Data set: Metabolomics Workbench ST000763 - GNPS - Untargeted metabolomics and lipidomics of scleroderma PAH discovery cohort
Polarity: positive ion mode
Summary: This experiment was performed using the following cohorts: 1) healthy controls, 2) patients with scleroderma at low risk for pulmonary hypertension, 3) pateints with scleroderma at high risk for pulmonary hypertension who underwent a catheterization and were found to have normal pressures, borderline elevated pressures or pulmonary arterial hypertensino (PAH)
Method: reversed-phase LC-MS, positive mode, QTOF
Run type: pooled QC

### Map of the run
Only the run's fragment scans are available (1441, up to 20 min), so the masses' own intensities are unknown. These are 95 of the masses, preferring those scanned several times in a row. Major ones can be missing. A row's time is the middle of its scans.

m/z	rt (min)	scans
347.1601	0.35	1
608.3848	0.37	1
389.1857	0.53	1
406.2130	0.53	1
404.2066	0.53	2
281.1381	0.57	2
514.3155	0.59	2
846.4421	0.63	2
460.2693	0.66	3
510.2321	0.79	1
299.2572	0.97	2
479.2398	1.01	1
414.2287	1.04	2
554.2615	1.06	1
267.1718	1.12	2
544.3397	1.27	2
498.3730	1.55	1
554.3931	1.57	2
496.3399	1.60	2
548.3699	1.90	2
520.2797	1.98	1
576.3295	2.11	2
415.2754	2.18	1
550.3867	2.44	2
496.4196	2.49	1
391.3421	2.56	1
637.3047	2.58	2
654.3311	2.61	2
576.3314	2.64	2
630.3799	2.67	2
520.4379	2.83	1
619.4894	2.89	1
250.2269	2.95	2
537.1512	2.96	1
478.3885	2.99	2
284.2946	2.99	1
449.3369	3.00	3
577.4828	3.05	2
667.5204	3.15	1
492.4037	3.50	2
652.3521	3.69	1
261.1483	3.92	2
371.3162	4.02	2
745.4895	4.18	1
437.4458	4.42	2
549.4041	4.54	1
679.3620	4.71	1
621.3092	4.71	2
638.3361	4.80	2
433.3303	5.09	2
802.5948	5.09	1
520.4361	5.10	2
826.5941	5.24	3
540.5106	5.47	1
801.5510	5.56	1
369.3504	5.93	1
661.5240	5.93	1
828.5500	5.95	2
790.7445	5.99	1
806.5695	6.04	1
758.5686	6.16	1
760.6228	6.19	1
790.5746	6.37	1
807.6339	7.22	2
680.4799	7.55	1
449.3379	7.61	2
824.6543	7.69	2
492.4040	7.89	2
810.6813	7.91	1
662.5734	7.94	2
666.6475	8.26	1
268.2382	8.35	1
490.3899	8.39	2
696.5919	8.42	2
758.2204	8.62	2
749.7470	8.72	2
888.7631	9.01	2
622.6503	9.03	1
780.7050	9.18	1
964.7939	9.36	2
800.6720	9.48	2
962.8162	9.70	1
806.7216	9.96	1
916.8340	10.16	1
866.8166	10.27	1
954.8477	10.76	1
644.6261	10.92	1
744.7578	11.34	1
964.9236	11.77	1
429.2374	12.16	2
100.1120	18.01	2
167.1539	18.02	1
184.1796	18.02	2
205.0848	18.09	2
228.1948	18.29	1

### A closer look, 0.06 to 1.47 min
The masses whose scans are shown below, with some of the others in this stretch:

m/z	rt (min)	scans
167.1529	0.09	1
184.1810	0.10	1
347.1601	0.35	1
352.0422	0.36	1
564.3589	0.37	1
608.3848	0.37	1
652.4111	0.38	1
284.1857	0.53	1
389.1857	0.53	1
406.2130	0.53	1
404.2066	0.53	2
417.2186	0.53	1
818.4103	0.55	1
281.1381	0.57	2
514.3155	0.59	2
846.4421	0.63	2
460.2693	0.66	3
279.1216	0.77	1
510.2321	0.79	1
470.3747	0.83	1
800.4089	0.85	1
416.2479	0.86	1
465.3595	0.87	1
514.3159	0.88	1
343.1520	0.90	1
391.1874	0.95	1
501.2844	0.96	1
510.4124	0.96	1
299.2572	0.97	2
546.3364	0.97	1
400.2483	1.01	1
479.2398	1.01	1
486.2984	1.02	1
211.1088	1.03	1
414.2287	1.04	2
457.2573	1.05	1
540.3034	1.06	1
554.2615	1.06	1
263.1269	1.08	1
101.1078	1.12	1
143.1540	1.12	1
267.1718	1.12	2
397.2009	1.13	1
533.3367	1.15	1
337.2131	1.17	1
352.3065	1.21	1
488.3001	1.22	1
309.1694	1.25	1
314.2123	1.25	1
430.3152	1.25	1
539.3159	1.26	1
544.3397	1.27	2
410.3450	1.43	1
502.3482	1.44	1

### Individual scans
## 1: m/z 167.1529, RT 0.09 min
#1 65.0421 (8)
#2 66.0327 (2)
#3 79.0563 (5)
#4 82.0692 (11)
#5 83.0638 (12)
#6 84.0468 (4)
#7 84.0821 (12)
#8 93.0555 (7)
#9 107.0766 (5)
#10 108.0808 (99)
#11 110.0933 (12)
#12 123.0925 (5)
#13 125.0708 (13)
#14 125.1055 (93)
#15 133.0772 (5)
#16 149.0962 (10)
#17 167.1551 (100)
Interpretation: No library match. No formula scored well. Precursor loses C3H6 to 125.1055, C3H9N to 108.0808. By mass alone: 108.0808 C7H10N+.

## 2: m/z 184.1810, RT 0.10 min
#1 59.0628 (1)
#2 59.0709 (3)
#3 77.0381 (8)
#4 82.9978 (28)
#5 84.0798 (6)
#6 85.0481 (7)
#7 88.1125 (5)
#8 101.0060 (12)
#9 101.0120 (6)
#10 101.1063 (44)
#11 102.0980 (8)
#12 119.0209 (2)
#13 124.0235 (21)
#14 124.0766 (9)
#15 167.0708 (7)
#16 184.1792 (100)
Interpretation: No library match. No formula scored well. By mass alone: 88.1125 C5H14N+, 84.0798 C5H10N+.

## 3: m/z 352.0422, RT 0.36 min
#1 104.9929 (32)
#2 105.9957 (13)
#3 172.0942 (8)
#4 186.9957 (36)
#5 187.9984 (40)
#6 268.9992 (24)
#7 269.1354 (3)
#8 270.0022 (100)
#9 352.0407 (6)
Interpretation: [M+H]+ of C14H13N3O4S2, probably Meloxicam, Cc1cnc(NC(=O)C2=C(O)c3ccccc3S(=O)(=O)N2C)s1. Class: Benzothiazines.
Ranked candidates for C14H13N3O4S2 [M+H]+:
- Meloxicam, Cc1cnc(NC(=O)C2=C(O)c3ccccc3S(=O)(=O)N2C)s1: 0.86
- not listed: 0.14

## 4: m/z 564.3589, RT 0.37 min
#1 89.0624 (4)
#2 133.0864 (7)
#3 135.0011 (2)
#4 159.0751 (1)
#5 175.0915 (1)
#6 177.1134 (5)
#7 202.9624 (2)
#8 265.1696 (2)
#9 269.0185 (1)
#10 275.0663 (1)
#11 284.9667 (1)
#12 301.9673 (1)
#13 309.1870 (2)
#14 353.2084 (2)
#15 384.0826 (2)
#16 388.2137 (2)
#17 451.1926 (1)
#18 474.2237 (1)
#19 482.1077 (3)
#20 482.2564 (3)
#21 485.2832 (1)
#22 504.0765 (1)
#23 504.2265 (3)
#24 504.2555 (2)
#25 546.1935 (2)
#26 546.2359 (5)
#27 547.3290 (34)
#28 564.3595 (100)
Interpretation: Tentative composition C24H54NO13+. A better scan would help confirm this.

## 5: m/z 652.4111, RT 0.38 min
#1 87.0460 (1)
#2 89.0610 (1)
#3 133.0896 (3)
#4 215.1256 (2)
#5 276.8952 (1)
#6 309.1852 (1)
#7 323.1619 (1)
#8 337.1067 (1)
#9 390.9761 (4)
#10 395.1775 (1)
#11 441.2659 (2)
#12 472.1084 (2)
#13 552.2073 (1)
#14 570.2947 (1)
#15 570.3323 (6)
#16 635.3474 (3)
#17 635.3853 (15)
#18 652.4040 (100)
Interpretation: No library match. Formula candidates: C41H54N3O4+ 0.20. Precursor loses NH3 to 635.3853.

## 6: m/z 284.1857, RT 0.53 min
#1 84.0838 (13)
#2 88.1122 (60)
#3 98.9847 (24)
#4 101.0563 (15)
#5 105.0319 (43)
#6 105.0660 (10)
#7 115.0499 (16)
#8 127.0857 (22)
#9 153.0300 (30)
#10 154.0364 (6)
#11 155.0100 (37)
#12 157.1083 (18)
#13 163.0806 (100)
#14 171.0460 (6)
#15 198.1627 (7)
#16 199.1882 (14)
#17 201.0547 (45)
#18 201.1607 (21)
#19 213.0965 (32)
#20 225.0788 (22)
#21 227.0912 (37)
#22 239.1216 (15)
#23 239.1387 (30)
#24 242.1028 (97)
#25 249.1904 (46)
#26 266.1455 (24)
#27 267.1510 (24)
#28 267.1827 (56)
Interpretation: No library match. No formula scored well. By mass alone: 88.1122 C5H14N+.

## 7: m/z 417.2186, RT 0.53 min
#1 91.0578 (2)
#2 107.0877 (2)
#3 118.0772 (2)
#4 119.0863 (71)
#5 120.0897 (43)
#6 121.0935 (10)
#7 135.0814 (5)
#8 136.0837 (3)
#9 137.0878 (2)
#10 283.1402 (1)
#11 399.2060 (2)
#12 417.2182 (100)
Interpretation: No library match. No formula scored well. By mass alone: 135.0814 C9H11O+, 119.0863 C9H11+.

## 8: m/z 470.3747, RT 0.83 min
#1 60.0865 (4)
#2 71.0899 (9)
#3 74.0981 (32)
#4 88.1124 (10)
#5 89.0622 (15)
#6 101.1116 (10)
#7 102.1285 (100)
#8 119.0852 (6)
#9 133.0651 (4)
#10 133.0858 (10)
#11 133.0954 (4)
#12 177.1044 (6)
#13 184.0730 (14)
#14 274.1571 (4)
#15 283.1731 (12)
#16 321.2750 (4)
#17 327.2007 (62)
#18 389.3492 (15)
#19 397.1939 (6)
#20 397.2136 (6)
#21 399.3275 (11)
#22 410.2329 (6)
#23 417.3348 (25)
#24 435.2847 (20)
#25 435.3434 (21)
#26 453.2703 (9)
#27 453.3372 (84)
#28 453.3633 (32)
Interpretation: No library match. No formula scored well. By mass alone: 102.1285 C6H16N+, 88.1124 C5H14N+.

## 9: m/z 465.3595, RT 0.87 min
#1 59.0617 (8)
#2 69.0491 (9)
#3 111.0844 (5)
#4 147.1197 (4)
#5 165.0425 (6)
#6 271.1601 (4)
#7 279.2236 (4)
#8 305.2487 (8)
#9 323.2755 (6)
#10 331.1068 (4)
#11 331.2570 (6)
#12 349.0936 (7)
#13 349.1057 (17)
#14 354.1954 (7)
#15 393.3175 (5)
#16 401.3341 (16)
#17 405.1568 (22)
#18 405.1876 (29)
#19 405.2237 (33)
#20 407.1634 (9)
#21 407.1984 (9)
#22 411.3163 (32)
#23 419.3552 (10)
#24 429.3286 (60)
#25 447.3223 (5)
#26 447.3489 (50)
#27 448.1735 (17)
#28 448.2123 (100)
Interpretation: Tentative composition C28H49O5+. A better scan would help confirm this.

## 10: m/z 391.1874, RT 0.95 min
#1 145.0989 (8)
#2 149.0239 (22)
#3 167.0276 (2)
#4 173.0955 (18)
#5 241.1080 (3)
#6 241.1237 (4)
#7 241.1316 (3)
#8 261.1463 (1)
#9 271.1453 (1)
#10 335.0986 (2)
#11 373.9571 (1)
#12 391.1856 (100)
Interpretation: Tentative composition C23H28NaO4+. This ion alone may not settle the call.
Annotated peaks:
- 391.1856 C23H28NaO4+ precursor
- 261.1463 C14H22NaO3+ (C9H6O lost)
- 241.1237 C16H17O2+ (C7H11NaO2 lost)
- 173.0955 C12H13O+
- 149.0239 C8H5O3+

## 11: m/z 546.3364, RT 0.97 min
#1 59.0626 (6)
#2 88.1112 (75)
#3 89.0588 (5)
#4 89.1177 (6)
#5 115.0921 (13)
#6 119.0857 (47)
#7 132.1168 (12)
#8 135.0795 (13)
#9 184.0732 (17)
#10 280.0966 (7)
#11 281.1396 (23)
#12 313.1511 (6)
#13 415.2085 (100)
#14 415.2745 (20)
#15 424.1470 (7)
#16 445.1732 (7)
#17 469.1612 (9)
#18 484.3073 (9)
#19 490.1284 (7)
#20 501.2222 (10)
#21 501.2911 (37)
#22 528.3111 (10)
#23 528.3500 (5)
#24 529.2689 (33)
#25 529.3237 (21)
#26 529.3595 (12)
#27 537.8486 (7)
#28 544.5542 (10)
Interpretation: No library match. No formula scored well. By mass alone: 119.0857 C9H11+, 89.0588 C4H9O2+, 88.1112 C5H14N+.

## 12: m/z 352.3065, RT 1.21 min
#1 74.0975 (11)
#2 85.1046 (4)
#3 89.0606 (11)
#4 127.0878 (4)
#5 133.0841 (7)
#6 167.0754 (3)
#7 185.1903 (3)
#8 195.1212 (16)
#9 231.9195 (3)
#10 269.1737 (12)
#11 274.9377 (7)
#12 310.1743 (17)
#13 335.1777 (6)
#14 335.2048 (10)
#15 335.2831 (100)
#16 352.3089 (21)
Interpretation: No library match. No formula scored well. By mass alone: 89.0606 C4H9O2+, 74.0975 C4H12N+.

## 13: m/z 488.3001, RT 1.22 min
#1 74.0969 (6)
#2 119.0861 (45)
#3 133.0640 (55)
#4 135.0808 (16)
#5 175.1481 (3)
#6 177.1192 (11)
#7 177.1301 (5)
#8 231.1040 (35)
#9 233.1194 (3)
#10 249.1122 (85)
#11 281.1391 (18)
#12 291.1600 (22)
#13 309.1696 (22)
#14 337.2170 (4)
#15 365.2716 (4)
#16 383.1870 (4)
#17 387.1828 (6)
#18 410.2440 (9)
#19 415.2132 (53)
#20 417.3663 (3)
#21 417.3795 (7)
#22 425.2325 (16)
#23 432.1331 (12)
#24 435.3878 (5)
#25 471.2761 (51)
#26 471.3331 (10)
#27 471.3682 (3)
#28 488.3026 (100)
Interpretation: Tentative composition C28H42NO6+.
Annotated peaks:
- 488.3026 C28H42NO6+ precursor
- 471.2761 C28H39O6+ (NH3 lost)
- 425.2325 C26H33O5+
- 415.2132 C24H31O6+ (C4H11N lost)
- 410.2440 C26H34O4+•
- 387.1828 C22H27O6+ (C6H15N lost)
- 337.2170 C23H29O2+ (C5H13NO4 lost)
- 309.1696 C17H25O5+ (C11H17NO lost)
- 291.1600 C17H23O4+ (C11H19NO2 lost)
- 281.1391 C15H21O5+
- 249.1122 C14H17O4+
- 233.1194 C14H17O3+
- 231.1040 C17H13N+•
- 135.0808 C9H11O+
- 133.0640 C9H9O+
- 119.0861 C9H11+

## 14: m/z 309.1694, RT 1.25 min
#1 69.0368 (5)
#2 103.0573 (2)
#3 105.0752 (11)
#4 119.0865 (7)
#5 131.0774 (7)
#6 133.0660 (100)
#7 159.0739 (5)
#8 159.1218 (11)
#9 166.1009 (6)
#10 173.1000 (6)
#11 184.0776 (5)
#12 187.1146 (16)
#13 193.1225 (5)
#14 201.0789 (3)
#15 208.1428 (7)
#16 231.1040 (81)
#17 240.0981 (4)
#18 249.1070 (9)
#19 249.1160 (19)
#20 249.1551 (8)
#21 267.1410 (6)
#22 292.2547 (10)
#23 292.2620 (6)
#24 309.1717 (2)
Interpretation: Tentative composition C17H25O5+. A better scan would help confirm this.

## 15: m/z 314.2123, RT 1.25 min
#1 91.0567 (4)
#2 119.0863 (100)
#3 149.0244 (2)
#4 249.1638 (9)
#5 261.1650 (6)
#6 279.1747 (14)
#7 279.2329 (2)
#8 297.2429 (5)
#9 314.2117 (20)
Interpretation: Ion C20H28NO2+, likely [M+NH4]+ of C20H24O2; structure open.
Annotated peaks:
- 314.2117 C20H28NO2+ precursor
- 279.1747 C20H23O+ (H2O + NH3 lost)
- 261.1650 C20H21+ (2 H2O + NH3 lost)
- 249.1638 C19H21+
- 119.0863 C9H11+ (C11H17NO2 lost)

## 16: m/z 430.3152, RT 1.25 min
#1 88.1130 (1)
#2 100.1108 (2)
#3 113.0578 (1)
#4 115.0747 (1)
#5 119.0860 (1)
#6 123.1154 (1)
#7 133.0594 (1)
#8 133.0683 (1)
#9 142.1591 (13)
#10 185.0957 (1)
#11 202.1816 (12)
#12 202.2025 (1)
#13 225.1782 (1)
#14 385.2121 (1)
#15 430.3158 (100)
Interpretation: Tentative composition C23H44NO6+. The call may need more than this one scan.
Annotated peaks:
- 430.3158 C23H44NO6+ precursor
- 202.1816 C11H24NO2+
- 185.0957 C13H13O+
- 119.0860 C9H11+
- 115.0747 C6H11O2+

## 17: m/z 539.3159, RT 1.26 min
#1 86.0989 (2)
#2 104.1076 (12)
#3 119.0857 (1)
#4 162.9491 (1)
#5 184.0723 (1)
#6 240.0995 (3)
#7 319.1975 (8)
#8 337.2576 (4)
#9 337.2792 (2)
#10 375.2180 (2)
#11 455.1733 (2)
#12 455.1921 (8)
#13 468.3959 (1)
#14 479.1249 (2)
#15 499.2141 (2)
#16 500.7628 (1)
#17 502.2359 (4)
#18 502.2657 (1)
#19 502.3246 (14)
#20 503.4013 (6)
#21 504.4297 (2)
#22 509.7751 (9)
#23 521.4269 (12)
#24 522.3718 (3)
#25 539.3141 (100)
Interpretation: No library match. No formula scored well. By mass alone: 119.0857 C9H11+, 104.1076 C5H14NO+. Possible markers: 104.1076 (choline).

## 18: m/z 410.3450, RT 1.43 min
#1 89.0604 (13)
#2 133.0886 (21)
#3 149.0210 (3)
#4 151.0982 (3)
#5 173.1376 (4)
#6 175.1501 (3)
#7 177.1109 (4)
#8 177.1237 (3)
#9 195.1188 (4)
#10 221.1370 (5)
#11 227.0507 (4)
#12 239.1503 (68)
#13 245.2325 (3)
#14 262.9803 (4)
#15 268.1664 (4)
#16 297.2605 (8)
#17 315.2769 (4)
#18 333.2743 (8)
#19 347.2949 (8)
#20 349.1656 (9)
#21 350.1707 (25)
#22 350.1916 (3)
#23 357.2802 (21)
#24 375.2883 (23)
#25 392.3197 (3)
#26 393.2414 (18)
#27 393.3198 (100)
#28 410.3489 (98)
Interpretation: Tentative composition C21H48NO6+. Class: Organooxygen compounds. A better scan would help confirm this.
Annotated peaks:
- 410.3489 C21H48NO6+ precursor
- 393.3198 C21H45O6+ (NH3 lost)
- 239.1503 C10H23O6+ (C11H25N lost)

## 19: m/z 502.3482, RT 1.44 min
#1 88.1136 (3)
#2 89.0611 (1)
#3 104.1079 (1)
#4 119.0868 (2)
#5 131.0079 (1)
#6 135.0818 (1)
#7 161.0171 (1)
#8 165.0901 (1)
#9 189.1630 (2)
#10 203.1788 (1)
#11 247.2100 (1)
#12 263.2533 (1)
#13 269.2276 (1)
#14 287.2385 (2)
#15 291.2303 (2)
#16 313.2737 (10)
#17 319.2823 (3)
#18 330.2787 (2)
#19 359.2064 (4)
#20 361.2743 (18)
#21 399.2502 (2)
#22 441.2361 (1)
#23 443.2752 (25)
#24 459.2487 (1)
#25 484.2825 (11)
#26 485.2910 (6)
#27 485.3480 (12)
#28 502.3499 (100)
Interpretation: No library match. No formula scored well. Precursor loses C3H9N to 443.2752. By mass alone: 119.0868 C9H11+.

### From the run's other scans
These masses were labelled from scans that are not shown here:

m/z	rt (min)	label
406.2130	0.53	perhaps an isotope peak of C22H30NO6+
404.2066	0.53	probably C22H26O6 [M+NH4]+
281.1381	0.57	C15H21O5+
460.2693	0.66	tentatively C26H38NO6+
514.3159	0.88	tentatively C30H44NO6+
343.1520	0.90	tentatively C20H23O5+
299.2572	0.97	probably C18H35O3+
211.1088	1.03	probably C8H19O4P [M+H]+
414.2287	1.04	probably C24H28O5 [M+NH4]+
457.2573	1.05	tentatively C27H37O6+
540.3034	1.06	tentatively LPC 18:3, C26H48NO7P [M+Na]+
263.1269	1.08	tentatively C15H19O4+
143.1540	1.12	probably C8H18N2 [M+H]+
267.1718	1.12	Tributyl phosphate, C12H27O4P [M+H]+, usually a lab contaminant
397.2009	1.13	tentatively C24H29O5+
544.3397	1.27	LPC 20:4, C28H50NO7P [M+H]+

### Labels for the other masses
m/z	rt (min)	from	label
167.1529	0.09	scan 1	unassigned
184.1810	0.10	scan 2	unassigned
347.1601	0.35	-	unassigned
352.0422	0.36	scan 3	likely Meloxicam, C14H13N3O4S2 [M+H]+
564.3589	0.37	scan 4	tentatively C24H54NO13+
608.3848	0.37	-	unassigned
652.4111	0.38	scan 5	unassigned
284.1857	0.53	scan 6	unassigned
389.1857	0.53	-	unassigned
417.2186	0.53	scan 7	unassigned
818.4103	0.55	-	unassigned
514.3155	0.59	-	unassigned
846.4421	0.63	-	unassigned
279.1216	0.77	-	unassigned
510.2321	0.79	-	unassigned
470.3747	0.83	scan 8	unassigned
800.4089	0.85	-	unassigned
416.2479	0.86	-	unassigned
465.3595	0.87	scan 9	tentatively C28H49O5+
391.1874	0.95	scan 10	tentatively C23H28NaO4+
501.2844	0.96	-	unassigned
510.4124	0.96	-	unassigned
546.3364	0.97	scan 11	unassigned
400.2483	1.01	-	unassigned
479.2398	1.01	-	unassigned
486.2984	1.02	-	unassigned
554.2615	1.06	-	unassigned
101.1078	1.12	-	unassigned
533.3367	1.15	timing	probably [2M+H]+ of the molecule that gives 267.1718 (Tributyl phosphate), usually a lab contaminant
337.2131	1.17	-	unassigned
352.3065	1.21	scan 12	unassigned
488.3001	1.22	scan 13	tentatively C28H42NO6+
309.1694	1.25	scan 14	tentatively C17H25O5+
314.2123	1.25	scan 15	probably C20H24O2 [M+NH4]+
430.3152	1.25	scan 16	tentatively C23H44NO6+
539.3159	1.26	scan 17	unassigned
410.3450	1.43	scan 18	tentatively C21H48NO6+
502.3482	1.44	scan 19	unassigned

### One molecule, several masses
- At 1.12 min, 2 masses probably come from one molecule, Tributyl phosphate (C12H27O4P), usually a lab contaminant: 267.1718 [M+H]+ and 533.3367 [2M+H]+.